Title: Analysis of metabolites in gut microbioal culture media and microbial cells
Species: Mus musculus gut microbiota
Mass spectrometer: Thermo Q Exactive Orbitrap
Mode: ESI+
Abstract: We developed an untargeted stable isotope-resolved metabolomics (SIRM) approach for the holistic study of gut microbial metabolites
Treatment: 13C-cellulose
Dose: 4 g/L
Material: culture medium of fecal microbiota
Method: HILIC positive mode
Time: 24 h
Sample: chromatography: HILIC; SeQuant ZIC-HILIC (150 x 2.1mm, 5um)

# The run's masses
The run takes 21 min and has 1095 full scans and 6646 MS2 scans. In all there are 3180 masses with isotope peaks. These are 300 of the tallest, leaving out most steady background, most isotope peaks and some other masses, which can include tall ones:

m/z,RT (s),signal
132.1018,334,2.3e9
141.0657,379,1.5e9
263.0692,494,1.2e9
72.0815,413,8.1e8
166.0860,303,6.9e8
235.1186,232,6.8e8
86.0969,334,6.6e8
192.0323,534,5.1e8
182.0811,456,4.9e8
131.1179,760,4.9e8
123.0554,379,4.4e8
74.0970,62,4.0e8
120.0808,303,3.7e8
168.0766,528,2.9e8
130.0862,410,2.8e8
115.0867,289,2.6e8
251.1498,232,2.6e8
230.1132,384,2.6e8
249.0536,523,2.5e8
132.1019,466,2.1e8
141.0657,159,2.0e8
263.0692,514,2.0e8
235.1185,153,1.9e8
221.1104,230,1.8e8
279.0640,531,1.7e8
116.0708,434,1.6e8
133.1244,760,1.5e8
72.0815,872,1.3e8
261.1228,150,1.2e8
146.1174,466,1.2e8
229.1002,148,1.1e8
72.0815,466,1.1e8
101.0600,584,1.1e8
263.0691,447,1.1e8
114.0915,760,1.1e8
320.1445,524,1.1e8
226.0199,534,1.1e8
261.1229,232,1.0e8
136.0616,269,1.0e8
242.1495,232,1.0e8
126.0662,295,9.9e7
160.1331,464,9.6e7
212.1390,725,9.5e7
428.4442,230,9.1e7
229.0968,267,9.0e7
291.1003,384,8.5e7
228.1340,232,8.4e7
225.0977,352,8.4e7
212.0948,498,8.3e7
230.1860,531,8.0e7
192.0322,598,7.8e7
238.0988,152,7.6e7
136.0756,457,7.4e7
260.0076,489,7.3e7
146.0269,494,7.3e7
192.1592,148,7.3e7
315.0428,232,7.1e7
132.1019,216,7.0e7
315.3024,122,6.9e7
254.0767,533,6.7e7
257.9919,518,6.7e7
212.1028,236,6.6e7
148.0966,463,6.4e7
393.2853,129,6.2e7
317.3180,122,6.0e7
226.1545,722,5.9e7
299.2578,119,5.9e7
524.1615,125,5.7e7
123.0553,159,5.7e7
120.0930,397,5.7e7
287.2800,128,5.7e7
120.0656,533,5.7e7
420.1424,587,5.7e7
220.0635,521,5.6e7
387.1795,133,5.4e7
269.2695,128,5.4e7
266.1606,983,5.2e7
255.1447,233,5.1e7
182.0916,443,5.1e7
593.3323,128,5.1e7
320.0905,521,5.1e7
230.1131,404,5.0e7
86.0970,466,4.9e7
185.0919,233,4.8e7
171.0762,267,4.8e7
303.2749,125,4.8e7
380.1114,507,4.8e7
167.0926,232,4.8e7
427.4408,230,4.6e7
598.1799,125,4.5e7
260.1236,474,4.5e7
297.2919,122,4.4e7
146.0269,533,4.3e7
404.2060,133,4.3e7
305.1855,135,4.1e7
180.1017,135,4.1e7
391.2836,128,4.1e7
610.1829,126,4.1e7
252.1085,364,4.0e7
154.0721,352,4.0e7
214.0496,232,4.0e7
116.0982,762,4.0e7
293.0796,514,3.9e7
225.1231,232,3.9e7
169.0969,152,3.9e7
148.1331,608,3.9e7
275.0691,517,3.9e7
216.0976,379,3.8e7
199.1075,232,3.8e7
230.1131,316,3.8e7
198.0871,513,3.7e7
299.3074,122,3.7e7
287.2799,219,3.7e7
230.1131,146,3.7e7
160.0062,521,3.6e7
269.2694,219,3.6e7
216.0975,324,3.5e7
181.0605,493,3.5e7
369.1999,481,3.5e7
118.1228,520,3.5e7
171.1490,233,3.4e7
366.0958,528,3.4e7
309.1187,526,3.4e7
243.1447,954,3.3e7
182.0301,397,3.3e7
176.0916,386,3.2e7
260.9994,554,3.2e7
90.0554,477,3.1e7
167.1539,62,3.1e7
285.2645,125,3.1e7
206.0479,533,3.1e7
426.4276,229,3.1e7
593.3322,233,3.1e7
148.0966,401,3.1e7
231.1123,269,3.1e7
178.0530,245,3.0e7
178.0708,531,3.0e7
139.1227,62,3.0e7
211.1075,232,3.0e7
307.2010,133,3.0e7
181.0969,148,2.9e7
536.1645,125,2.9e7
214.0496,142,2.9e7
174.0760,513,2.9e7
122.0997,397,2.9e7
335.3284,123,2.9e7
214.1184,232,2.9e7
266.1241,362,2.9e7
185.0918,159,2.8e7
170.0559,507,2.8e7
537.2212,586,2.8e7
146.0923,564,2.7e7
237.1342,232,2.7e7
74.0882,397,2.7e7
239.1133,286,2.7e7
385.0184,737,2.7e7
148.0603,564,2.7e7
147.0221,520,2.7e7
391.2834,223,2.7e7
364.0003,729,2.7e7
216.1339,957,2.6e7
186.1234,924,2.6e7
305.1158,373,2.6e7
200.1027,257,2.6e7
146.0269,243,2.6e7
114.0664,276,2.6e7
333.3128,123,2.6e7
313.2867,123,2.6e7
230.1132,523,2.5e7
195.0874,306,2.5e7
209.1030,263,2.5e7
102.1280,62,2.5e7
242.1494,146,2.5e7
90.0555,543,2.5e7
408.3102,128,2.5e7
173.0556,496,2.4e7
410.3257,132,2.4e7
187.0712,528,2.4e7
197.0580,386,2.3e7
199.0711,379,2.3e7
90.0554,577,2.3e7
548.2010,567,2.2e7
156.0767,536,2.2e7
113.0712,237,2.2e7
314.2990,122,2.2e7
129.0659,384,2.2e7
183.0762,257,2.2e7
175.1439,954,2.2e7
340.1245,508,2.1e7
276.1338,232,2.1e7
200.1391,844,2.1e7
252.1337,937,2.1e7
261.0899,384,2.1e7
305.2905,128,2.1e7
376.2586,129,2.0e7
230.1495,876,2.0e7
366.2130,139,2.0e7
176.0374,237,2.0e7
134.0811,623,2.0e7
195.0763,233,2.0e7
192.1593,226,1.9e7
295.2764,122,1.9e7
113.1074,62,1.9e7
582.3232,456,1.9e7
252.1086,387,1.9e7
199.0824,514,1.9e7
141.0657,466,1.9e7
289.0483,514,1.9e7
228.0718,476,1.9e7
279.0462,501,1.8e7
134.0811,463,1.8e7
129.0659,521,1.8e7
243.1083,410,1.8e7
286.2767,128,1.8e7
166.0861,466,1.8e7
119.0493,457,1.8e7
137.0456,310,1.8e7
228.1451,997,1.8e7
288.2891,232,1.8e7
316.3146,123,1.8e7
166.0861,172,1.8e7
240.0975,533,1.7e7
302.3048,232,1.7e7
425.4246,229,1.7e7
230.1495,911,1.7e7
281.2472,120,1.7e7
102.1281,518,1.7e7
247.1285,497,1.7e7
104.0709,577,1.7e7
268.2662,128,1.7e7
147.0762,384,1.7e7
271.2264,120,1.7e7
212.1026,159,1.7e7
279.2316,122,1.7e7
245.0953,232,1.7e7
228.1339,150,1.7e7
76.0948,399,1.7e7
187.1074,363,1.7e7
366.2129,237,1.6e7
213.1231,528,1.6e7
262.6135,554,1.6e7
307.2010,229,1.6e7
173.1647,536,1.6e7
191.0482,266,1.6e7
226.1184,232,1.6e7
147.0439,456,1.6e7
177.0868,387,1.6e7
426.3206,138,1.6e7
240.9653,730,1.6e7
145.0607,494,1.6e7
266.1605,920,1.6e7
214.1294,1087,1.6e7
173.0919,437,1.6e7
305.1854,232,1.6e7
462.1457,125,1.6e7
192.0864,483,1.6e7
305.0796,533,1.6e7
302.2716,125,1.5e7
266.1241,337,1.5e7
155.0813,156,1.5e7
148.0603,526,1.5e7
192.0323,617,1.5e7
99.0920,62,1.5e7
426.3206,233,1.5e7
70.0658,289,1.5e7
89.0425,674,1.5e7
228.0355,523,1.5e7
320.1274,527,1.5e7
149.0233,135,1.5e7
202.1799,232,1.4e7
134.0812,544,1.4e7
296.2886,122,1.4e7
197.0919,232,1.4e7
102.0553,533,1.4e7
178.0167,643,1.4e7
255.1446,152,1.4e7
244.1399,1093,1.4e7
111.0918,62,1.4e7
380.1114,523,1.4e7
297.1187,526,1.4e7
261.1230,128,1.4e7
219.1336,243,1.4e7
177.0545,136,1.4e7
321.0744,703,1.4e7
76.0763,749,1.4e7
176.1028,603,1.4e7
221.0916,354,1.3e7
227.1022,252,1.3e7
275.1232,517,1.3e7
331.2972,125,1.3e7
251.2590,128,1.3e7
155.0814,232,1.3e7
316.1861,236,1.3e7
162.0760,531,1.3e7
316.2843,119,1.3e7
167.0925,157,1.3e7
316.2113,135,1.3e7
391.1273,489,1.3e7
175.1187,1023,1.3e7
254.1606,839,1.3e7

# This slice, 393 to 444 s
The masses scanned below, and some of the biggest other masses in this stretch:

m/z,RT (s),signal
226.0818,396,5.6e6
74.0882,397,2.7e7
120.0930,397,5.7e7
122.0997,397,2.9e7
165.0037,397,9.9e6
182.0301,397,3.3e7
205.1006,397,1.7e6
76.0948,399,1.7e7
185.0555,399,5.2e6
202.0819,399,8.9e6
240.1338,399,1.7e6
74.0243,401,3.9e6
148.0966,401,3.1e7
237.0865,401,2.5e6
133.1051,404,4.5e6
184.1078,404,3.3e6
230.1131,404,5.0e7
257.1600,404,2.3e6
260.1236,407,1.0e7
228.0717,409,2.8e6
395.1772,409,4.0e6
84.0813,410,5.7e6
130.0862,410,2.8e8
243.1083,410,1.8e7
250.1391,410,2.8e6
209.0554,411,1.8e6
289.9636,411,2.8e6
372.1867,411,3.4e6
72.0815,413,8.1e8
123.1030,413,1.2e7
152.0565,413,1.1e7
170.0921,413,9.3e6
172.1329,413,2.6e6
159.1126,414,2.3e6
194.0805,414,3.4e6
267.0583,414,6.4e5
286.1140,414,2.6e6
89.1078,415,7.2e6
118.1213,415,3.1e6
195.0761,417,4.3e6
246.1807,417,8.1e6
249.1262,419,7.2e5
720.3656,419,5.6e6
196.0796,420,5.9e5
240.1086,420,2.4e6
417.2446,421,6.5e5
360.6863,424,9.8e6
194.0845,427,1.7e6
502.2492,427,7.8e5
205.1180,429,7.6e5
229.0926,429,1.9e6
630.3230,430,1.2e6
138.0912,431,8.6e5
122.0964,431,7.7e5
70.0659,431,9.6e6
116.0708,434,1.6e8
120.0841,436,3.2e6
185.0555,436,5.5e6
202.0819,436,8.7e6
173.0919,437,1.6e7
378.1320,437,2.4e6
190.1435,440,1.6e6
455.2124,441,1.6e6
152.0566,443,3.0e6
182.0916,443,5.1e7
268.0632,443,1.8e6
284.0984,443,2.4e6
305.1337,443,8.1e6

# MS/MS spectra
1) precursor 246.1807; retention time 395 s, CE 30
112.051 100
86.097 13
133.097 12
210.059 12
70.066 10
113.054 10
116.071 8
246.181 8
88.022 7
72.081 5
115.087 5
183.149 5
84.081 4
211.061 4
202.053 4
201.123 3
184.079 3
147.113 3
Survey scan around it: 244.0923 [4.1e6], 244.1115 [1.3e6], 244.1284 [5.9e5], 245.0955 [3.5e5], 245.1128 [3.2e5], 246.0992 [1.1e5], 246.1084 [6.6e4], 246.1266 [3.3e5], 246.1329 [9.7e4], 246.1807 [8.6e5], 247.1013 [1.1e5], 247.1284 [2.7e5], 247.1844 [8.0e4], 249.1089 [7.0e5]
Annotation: Ion C11H24N3O3+, likely [M+H]+ of C11H23N3O3; structure open. Class: Carboxylic acids and derivatives.
Peak assignments: 70.066: C4H8N+; 72.081: C4H10N+; 84.081: C5H10N+; 86.097: C5H12N+; 112.051: C4H6N3O+; 115.087: C5H11N2O+; 116.071: C5H10NO2+; 133.097: C5H13N2O2+; 183.149: C10H19N2O+ (CH5NO2 lost); 246.181: C11H24N3O3+ (precursor)

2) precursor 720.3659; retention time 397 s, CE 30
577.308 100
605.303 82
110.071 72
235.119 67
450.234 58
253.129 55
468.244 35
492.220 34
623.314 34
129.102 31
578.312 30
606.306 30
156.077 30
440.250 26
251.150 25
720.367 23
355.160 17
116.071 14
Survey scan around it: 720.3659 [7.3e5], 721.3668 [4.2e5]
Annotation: Ion C32H50N9O10+, likely [M+H]+ of C32H49N9O10; structure open. Class: Polypeptides.
Peak assignments: 110.071: C5H8N3+; 116.071: C5H10NO2+; 129.102: C6H13N2O+; 156.077: C6H10N3O2+; 577.308: C26H41N8O7+; 605.303: C27H41N8O8+; 623.314: C27H43N8O9+ (C5H7NO lost); 720.367: C32H50N9O10+ (precursor)

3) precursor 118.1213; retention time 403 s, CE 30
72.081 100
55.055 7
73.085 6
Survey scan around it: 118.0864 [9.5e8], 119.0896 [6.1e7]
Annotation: Ion formula probably C6H16NO+. The spectrum may be mixed.
Peak assignments: 55.055: C4H7+; 72.081: C4H10N+ (C2H6O lost)

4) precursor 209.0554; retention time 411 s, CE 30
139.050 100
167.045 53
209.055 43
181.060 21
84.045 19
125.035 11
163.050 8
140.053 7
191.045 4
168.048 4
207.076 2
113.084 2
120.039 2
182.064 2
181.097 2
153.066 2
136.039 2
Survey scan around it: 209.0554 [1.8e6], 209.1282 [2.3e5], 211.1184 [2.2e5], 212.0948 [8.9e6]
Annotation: Ion formula C9H9N2O4+; adduct and structure open.
Peak assignments: 84.045: C4H6NO+; 125.035: C5H5N2O2+ (C4H4O2 lost); 139.050: C6H7N2O2+ (C3H2O2 lost); 163.050: C8H7N2O2+ (CH2O2 lost); 167.045: C7H7N2O3+ (C2H2O lost); 181.060: C8H9N2O3+ (CO lost); 191.045: C9H7N2O3+ (H2O lost); 209.055: C9H9N2O4+ (precursor)

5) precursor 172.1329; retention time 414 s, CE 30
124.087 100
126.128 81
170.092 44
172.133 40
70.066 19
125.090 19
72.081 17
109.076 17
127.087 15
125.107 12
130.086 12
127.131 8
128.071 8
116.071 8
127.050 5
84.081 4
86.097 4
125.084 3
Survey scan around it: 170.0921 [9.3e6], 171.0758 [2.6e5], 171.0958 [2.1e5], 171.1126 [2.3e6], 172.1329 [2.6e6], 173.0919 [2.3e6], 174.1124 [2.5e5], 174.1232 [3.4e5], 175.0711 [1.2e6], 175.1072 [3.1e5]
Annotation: Ion C9H18NO2+, likely [M+H]+ of C9H17NO2; structure open.

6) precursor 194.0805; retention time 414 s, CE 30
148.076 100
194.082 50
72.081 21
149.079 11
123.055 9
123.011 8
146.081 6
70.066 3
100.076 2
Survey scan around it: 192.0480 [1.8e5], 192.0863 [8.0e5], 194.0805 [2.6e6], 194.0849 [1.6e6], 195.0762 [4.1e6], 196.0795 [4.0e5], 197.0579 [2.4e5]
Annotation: Ion C10H12NO3+, likely [M+H]+ of C10H11NO3; structure open.
Peak assignments: 148.076: C9H10NO+ (CH2O2 lost); 194.082: C10H12NO3+ (precursor)

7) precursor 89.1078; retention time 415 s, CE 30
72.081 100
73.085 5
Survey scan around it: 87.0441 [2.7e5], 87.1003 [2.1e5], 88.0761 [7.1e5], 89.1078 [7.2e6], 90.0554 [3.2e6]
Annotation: Ion formula C4H13N2+; adduct and structure open. Class: Organonitrogen compounds. May be an in-source fragment.
Peak assignments: 72.081: C4H10N+ (NH3 lost)

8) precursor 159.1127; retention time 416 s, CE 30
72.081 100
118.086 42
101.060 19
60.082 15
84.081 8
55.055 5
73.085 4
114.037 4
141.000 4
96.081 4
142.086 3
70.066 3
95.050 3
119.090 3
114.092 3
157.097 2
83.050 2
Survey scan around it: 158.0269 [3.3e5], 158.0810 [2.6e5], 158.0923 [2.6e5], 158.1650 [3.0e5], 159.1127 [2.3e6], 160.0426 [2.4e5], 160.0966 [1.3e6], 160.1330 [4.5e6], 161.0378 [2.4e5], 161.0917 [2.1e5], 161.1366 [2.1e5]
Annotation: Ion formula C7H15N2O2+; adduct and structure open. Class: Carboxylic acids and derivatives.
Peak assignments: 55.055: C4H7+; 60.082: C3H10N+ (C4H5NO2 lost); 72.081: C4H10N+ (C3H5NO2 lost); 84.081: C5H10N+ (C2H5NO2 lost); 101.060: C5H9O2+ (C2H6N2 lost); 118.086: C5H12NO2+ (C2H3N lost)

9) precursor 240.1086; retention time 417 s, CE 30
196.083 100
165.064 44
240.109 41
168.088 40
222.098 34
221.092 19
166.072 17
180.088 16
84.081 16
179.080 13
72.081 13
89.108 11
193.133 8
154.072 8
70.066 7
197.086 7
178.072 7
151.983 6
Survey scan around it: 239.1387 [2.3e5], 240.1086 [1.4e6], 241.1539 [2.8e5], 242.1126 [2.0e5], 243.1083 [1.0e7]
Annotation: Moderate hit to Dihydrobiopterin, OC(C)C(O)C1=Nc2c([nH]c(N)nc2=O)NC1; C9H13N5O3 as [M+H]+. The formula is firmer than the structure. Compound class: Organoheterocyclic compounds > Pteridines and derivatives.
Peak assignments: 154.072: C5H8N5O+ (C4H6O2 lost); 165.064: C6H7N5O+•; 166.072: C6H8N5O+ (C3H6O2 lost); 168.088: C6H10N5O+ (C3H4O2 lost); 178.072: C7H8N5O+ (C2H6O2 lost); 179.080: C7H9N5O+•; 180.088: C7H10N5O+ (C2H4O2 lost); 196.083: C7H10N5O2+ (C2H4O lost); 221.092: C9H11N5O2+•; 222.098: C9H12N5O2+ (H2O lost); 240.109: C9H14N5O3+ (precursor)

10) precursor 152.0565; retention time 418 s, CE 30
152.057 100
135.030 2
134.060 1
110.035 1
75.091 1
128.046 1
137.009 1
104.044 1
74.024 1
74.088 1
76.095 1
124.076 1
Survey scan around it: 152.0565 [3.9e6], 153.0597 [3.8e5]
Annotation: Ion formula C5H6N5O+; adduct and structure open.

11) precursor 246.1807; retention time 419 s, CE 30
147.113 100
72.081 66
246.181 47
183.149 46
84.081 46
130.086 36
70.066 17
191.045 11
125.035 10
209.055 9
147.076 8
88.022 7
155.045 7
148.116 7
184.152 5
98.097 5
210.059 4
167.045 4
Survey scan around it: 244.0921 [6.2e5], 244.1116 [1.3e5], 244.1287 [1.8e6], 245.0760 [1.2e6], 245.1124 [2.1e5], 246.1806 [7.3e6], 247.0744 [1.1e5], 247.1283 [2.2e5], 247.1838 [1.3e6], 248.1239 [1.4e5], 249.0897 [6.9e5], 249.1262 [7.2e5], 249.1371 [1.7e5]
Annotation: Ion C11H24N3O3+, likely [M+H]+ of C11H23N3O3; structure open. Class: Carboxylic acids and derivatives.
Peak assignments: 70.066: C4H8N+; 72.081: C4H10N+; 84.081: C5H10N+; 98.097: C6H12N+; 125.035: C5H5N2O2+; 130.086: C6H12NO2+; 147.076: C5H11N2O3+ (C6H13N lost); 147.113: C6H15N2O2+ (C5H9NO lost); 183.149: C10H19N2O+ (CH5NO2 lost); 246.181: C11H24N3O3+ (precursor)

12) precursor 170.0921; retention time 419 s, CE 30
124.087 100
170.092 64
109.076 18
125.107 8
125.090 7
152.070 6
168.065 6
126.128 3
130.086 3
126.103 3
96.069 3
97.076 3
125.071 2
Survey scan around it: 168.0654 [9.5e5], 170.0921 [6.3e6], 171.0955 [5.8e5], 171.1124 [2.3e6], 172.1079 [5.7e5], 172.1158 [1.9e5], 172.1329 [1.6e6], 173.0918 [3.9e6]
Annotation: Level 2: 1-Methyl-L-histidine | C7H11N3O2 | [M+H]+ | Cn1cnc(CC(N)C(=O)O)c1 The isomer 3-methylhistidine (Cn1cncc1CC(N)C(=O)O) fits about as well. (Organic acids and derivatives > Carboxylic acids and derivatives).
Peak assignments: 97.076: C5H9N2+ (C2H3NO2 lost); 109.076: C6H9N2+ (CH3NO2 lost); 124.087: C6H10N3+ (CH2O2 lost); 125.071: C6H9N2O+ (CH3NO lost); 170.092: C7H12N3O2+ (precursor)

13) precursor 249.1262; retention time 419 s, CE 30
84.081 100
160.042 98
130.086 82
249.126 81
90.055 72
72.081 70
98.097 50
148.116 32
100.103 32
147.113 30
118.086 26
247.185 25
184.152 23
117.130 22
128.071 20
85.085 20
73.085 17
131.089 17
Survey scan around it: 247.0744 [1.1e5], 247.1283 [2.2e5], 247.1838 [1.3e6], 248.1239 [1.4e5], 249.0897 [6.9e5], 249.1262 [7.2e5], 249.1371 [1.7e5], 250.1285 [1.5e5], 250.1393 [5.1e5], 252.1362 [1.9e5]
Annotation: Ion formula probably C10H21N2O3S+. This spectrum alone may not be enough to confirm it. The spectrum may be mixed.
Peak assignments: 72.081: C4H10N+; 84.081: C5H10N+; 90.055: C3H8NO2+; 98.097: C6H12N+; 118.086: C5H12NO2+; 128.071: C6H10NO2+; 130.086: C6H12NO2+; 147.113: C6H15N2O2+; 148.116: C7H18NS+; 160.042: C6H10NO2S+ (C4H11NO lost); 249.126: C10H21N2O3S+ (precursor)
Chance of each structure for C10H20N2O3S [M+H]+: CSCCC(NC(=O)C(N)C(C)C)C(=O)O, p=0.21; other, p=0.79

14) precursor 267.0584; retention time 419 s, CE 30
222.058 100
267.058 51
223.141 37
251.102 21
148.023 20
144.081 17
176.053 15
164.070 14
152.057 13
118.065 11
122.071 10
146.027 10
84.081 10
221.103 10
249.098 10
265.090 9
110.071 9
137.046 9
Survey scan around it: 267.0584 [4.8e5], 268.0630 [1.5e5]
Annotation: By mass alone: 84.081 C5H10N+.

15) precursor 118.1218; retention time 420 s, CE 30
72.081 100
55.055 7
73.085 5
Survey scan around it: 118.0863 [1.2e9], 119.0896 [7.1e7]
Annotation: Ion formula probably C6H16NO+. The spectrum may be mixed.
Peak assignments: 55.055: C4H7+; 72.081: C4H10N+ (C2H6O lost)

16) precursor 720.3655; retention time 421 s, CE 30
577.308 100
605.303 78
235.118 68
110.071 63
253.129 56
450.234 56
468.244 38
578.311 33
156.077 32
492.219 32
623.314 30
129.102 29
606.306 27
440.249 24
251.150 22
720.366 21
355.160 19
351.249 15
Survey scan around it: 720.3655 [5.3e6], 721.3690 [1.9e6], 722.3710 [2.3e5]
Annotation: Ion C32H50N9O10+, likely [M+H]+ of C32H49N9O10; structure open. Class: Polypeptides.
Peak assignments: 110.071: C5H8N3+; 129.102: C6H13N2O+; 156.077: C6H10N3O2+; 605.303: C27H41N8O8+; 623.314: C27H43N8O9+ (C5H7NO lost); 720.366: C32H50N9O10+ (precursor)

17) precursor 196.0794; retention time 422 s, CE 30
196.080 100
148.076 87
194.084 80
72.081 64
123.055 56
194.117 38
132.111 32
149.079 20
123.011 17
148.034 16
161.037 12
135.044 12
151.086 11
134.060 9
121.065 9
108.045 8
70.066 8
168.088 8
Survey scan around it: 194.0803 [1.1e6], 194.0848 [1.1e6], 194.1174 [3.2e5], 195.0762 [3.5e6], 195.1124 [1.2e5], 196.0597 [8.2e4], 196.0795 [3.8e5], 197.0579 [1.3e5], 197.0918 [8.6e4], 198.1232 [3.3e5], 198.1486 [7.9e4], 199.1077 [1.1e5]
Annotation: Ion formula C9H11N2O3+; adduct and structure open. The selected precursor is its M+1 isotope peak.

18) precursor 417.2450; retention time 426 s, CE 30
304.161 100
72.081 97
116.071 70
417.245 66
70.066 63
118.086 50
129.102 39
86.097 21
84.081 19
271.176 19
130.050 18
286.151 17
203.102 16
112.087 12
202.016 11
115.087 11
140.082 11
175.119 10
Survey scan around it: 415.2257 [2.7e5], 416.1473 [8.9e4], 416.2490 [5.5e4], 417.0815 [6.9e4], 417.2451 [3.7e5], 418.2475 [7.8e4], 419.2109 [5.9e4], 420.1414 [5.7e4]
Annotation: Ion C17H33N6O6+, likely [M+H]+ of C17H32N6O6; structure open. Class: Polypeptides.
Peak assignments: 70.066: C4H8N+; 72.081: C4H10N+; 84.081: C5H10N+; 86.097: C5H12N+; 112.087: C5H10N3+; 115.087: C5H11N2O+; 116.071: C5H10NO2+; 118.086: C5H12NO2+; 129.102: C6H13N2O+; 130.050: C5H8NO3+; 140.082: C6H10N3O+; 175.119: C6H15N4O2+; 203.102: C8H15N2O4+; 271.176: C12H23N4O3+; 286.151: C11H20N5O4+; 304.161: C11H22N5O5+; 417.245: C17H33N6O6+ (precursor)

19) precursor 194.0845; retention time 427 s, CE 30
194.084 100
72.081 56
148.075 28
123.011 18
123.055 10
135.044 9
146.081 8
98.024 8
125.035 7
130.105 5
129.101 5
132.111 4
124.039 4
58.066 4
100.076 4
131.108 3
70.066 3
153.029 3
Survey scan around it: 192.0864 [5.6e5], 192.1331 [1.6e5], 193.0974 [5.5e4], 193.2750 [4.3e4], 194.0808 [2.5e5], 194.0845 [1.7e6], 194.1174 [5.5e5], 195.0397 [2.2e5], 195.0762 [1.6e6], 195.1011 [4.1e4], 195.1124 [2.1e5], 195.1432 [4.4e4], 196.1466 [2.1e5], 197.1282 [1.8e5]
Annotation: Ion formula C7H16NO3S+; adduct and structure open. This ion alone may not settle the call.
Peak assignments: 58.066: C3H8N+; 70.066: C4H8N+; 72.081: C4H10N+; 98.024: C4H4NO2+; 100.076: C5H10NO+ (C2H6O2S lost); 123.011: C3H7O3S+ (C4H9N lost); 146.081: C6H12NO3+ (CH4S lost); 194.084: C7H16NO3S+ (precursor)

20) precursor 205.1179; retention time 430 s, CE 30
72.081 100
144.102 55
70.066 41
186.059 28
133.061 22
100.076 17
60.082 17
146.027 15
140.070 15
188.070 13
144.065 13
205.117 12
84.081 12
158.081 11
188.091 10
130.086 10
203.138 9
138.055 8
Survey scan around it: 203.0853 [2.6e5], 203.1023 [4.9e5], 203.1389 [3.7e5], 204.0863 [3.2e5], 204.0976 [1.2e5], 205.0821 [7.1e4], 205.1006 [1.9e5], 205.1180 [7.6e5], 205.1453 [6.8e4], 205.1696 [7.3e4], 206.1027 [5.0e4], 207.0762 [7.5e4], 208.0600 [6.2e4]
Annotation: Ion formula C8H17N2O4+; adduct and structure open.
Peak assignments: 60.082: C3H10N+; 70.066: C4H8N+; 72.081: C4H10N+; 84.081: C5H10N+; 100.076: C5H10NO+; 130.086: C6H12NO2+ (C2H5NO2 lost); 133.061: C4H9N2O3+ (C4H8O lost); 138.055: C7H8NO2+; 140.070: C7H10NO2+; 144.065: C6H10NO3+ (C2H7NO lost); 144.102: C7H14NO2+ (CH3NO2 lost); 158.081: C7H12NO3+ (CH5NO lost); 188.091: C8H14NO4+ (NH3 lost); 205.117: C8H17N2O4+ (precursor)

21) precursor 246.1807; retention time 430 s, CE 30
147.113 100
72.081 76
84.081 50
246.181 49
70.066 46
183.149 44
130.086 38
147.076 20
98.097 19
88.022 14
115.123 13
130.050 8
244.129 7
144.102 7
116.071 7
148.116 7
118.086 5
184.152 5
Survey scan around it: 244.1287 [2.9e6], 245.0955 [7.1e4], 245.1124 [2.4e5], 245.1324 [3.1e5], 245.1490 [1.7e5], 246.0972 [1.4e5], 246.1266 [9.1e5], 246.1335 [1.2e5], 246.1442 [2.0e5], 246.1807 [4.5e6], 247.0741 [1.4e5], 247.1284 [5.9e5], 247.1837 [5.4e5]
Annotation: Ion C11H24N3O3+, likely [M+H]+ of C11H23N3O3; structure open. Class: Carboxylic acids and derivatives.
Peak assignments: 70.066: C4H8N+; 72.081: C4H10N+; 84.081: C5H10N+; 98.097: C6H12N+; 115.123: C6H15N2+; 116.071: C5H10NO2+; 118.086: C5H12NO2+; 130.050: C5H8NO3+; 130.086: C6H12NO2+; 144.102: C7H14NO2+; 147.076: C5H11N2O3+ (C6H13N lost); 147.113: C6H15N2O2+ (C5H9NO lost); 183.149: C10H19N2O+ (CH5NO2 lost); 246.181: C11H24N3O3+ (precursor)

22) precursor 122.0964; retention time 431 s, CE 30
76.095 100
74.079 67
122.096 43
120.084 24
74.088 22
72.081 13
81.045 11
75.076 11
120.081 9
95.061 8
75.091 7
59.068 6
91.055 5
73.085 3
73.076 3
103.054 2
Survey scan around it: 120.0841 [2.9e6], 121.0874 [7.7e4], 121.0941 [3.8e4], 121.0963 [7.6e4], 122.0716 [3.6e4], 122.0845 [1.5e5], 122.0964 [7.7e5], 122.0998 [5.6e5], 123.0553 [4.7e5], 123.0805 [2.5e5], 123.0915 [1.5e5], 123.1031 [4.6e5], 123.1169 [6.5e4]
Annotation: Ion formula probably C8H12N+. The spectrum may be mixed.

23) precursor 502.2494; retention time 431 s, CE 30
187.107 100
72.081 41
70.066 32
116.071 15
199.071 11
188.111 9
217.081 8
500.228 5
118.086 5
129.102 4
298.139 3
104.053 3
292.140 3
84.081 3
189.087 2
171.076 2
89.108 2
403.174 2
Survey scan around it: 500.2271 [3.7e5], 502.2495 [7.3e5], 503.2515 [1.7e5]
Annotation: Ion C21H36N5O9+, likely [M+H]+ of C21H35N5O9; structure open. Class: Polypeptides.
Peak assignments: 70.066: C4H8N+; 72.081: C4H10N+; 116.071: C5H10NO2+; 118.086: C5H12NO2+; 187.107: C8H15N2O3+; 199.071: C8H11N2O4+; 217.081: C8H13N2O5+

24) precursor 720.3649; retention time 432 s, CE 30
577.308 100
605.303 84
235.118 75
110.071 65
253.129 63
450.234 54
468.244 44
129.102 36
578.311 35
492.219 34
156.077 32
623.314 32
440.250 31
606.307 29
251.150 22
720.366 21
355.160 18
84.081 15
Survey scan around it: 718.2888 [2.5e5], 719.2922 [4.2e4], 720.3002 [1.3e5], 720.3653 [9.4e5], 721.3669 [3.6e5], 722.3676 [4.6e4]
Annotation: Ion C32H50N9O10+, likely [M+H]+ of C32H49N9O10; structure open. Class: Polypeptides.
Peak assignments: 84.081: C5H10N+; 110.071: C5H8N3+; 129.102: C6H13N2O+; 156.077: C6H10N3O2+; 577.308: C26H41N8O7+; 605.303: C27H41N8O8+; 623.314: C27H43N8O9+ (C5H7NO lost); 720.366: C32H50N9O10+ (precursor)

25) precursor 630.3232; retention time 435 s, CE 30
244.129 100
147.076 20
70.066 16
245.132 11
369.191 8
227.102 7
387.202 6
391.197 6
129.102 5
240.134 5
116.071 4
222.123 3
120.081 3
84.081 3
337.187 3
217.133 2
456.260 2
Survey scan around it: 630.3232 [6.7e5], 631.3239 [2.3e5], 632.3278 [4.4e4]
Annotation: Ion C30H44N7O8+, likely [M+H]+ of C30H43N7O8; structure open. Class: Polypeptides.
Peak assignments: 70.066: C4H8N+; 116.071: C5H10NO2+; 129.102: C6H13N2O+; 147.076: C5H11N2O3+; 227.102: C10H15N2O4+; 240.134: C11H18N3O3+; 244.129: C10H18N3O4+
Chance of each structure for C30H43N7O8 [M+H]+: NCCCCC(NC(=O)C1CCC(=O)N1)C(=O)NC(Cc1ccccc1)C(=O)N1CCCC1C(=O)NC(CCC(N)=O)C(=O)O (in silico), p=0.23; other, p=0.77

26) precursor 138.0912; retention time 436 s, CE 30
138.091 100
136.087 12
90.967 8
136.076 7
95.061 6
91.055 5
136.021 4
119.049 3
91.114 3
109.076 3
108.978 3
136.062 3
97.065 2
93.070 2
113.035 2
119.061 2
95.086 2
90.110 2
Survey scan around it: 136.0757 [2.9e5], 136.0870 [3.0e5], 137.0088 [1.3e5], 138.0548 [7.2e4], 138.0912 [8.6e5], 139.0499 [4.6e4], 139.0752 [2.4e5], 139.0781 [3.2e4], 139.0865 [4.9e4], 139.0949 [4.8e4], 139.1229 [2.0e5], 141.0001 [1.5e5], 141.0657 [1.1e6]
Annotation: Ion C8H12NO+, likely [M+H]+ of C8H11NO; structure open.

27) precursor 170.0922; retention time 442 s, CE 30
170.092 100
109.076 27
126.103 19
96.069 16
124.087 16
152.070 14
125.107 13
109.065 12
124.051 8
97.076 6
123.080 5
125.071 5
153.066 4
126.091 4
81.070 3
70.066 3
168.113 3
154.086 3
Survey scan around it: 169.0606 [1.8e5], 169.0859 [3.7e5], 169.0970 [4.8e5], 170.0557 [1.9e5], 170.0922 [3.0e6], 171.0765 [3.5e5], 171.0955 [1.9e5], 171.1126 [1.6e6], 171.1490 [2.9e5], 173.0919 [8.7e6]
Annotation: Ion C7H12N3O2+, likely [M+H]+ of C7H11N3O2; structure open.
Peak assignments: 70.066: C4H8N+; 81.070: C6H9+ (CH3N3O2 lost); 97.076: C5H9N2+ (C2H3NO2 lost); 109.076: C6H9N2+ (CH3NO2 lost); 124.051: C5H6N3O+ (C2H6O lost); 124.087: C6H10N3+ (CH2O2 lost); 125.071: C6H9N2O+ (CH3NO lost); 126.103: C6H12N3+ (CO2 lost); 153.066: C7H9N2O2+ (NH3 lost); 170.092: C7H12N3O2+ (precursor)
Chance of each structure for C7H11N3O2 [M+H]+: 3-methylhistidine, Cn1cncc1CC(N)C(=O)O, p=0.15; 1-Methyl-L-histidine, Cn1cnc(CC(N)C(=O)O)c1, p=0.09; other, p=0.76

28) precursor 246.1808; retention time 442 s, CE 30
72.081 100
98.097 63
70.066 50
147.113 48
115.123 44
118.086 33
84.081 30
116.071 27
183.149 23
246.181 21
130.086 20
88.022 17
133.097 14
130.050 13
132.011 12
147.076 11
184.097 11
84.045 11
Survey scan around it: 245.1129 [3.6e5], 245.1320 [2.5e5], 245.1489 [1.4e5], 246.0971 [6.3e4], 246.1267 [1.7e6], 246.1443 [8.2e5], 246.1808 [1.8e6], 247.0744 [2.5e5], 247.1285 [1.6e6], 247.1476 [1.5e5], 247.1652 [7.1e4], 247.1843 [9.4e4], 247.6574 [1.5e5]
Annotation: Ion C11H24N3O3+, likely [M+H]+ of C11H23N3O3; structure open. Class: Carboxylic acids and derivatives.
Peak assignments: 70.066: C4H8N+; 72.081: C4H10N+; 84.045: C4H6NO+; 84.081: C5H10N+; 98.097: C6H12N+; 115.123: C6H15N2+; 116.071: C5H10NO2+; 118.086: C5H12NO2+; 130.050: C5H8NO3+; 130.086: C6H12NO2+; 133.097: C5H13N2O2+; 147.076: C5H11N2O3+ (C6H13N lost); 147.113: C6H15N2O2+ (C5H9NO lost); 183.149: C10H19N2O+ (CH5NO2 lost); 246.181: C11H24N3O3+ (precursor)

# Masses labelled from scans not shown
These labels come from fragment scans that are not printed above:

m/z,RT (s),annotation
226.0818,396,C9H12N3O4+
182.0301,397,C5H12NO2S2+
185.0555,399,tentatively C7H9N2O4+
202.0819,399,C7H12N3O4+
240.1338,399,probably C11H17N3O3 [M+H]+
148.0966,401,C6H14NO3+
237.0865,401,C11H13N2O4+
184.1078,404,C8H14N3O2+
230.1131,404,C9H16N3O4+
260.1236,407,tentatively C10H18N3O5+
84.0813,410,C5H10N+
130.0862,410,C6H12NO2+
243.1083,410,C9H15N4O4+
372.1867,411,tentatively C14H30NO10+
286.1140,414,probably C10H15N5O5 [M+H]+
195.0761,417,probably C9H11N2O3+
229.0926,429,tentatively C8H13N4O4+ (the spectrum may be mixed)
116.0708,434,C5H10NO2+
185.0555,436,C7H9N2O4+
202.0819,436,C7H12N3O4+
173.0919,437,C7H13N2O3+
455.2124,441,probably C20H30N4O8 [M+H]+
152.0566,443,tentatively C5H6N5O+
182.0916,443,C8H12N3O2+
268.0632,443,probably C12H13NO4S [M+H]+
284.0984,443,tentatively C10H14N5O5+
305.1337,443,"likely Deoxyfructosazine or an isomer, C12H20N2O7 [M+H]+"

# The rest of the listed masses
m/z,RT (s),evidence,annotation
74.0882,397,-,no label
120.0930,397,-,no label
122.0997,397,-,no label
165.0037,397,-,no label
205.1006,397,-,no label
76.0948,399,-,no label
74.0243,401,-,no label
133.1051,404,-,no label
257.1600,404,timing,probably [M+NH4]+ of the molecule that gives 240.1338 (C11H17N3O3)
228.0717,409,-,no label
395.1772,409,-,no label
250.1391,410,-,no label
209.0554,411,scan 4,C9H9N2O4+
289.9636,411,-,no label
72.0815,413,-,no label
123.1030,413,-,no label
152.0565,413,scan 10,probably C5H6N5O+
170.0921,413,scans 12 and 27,"putatively 1-Methyl-L-histidine or an isomer, C7H11N3O2 [M+H]+"
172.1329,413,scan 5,probably C9H17NO2 [M+H]+
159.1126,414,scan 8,C7H15N2O2+
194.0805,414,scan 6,probably C10H11NO3 [M+H]+
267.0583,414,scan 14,no label
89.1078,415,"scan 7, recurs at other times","C4H13N2+ (perhaps background, or a peak's tail)"
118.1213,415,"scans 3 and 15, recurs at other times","tentatively C6H16NO+ (the spectrum may be mixed) (perhaps background, or a peak's tail)"
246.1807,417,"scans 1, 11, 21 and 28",probably C11H23N3O3 [M+H]+
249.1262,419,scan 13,tentatively C10H21N2O3S+ (the spectrum may be mixed)
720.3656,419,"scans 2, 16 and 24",probably C32H49N9O10 [M+H]+
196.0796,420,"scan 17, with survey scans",probably an isotope peak of 194.0805
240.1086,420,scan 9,"tentatively Dihydrobiopterin or an isomer, C9H13N5O3 [M+H]+"
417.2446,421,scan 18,probably C17H32N6O6 [M+H]+
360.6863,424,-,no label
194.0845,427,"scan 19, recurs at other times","probably C7H16NO3S+ (perhaps background, or a peak's tail)"
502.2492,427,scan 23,probably C21H35N5O9 [M+H]+
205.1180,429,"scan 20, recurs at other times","C8H17N2O4+ (perhaps background, or a peak's tail)"
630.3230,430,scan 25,probably C30H43N7O8 [M+H]+
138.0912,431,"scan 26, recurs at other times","probably C8H11NO [M+H]+ (perhaps background, or a peak's tail)"
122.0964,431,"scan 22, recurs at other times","tentatively C8H12N+ (the spectrum may be mixed) (perhaps background, or a peak's tail)"
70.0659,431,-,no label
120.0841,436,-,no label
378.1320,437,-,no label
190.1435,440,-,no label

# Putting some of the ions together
- At 399 s, 2 masses probably come from one molecule, C11H17N3O3: 240.1338 [M+H]+ and 257.1600 [M+NH4]+.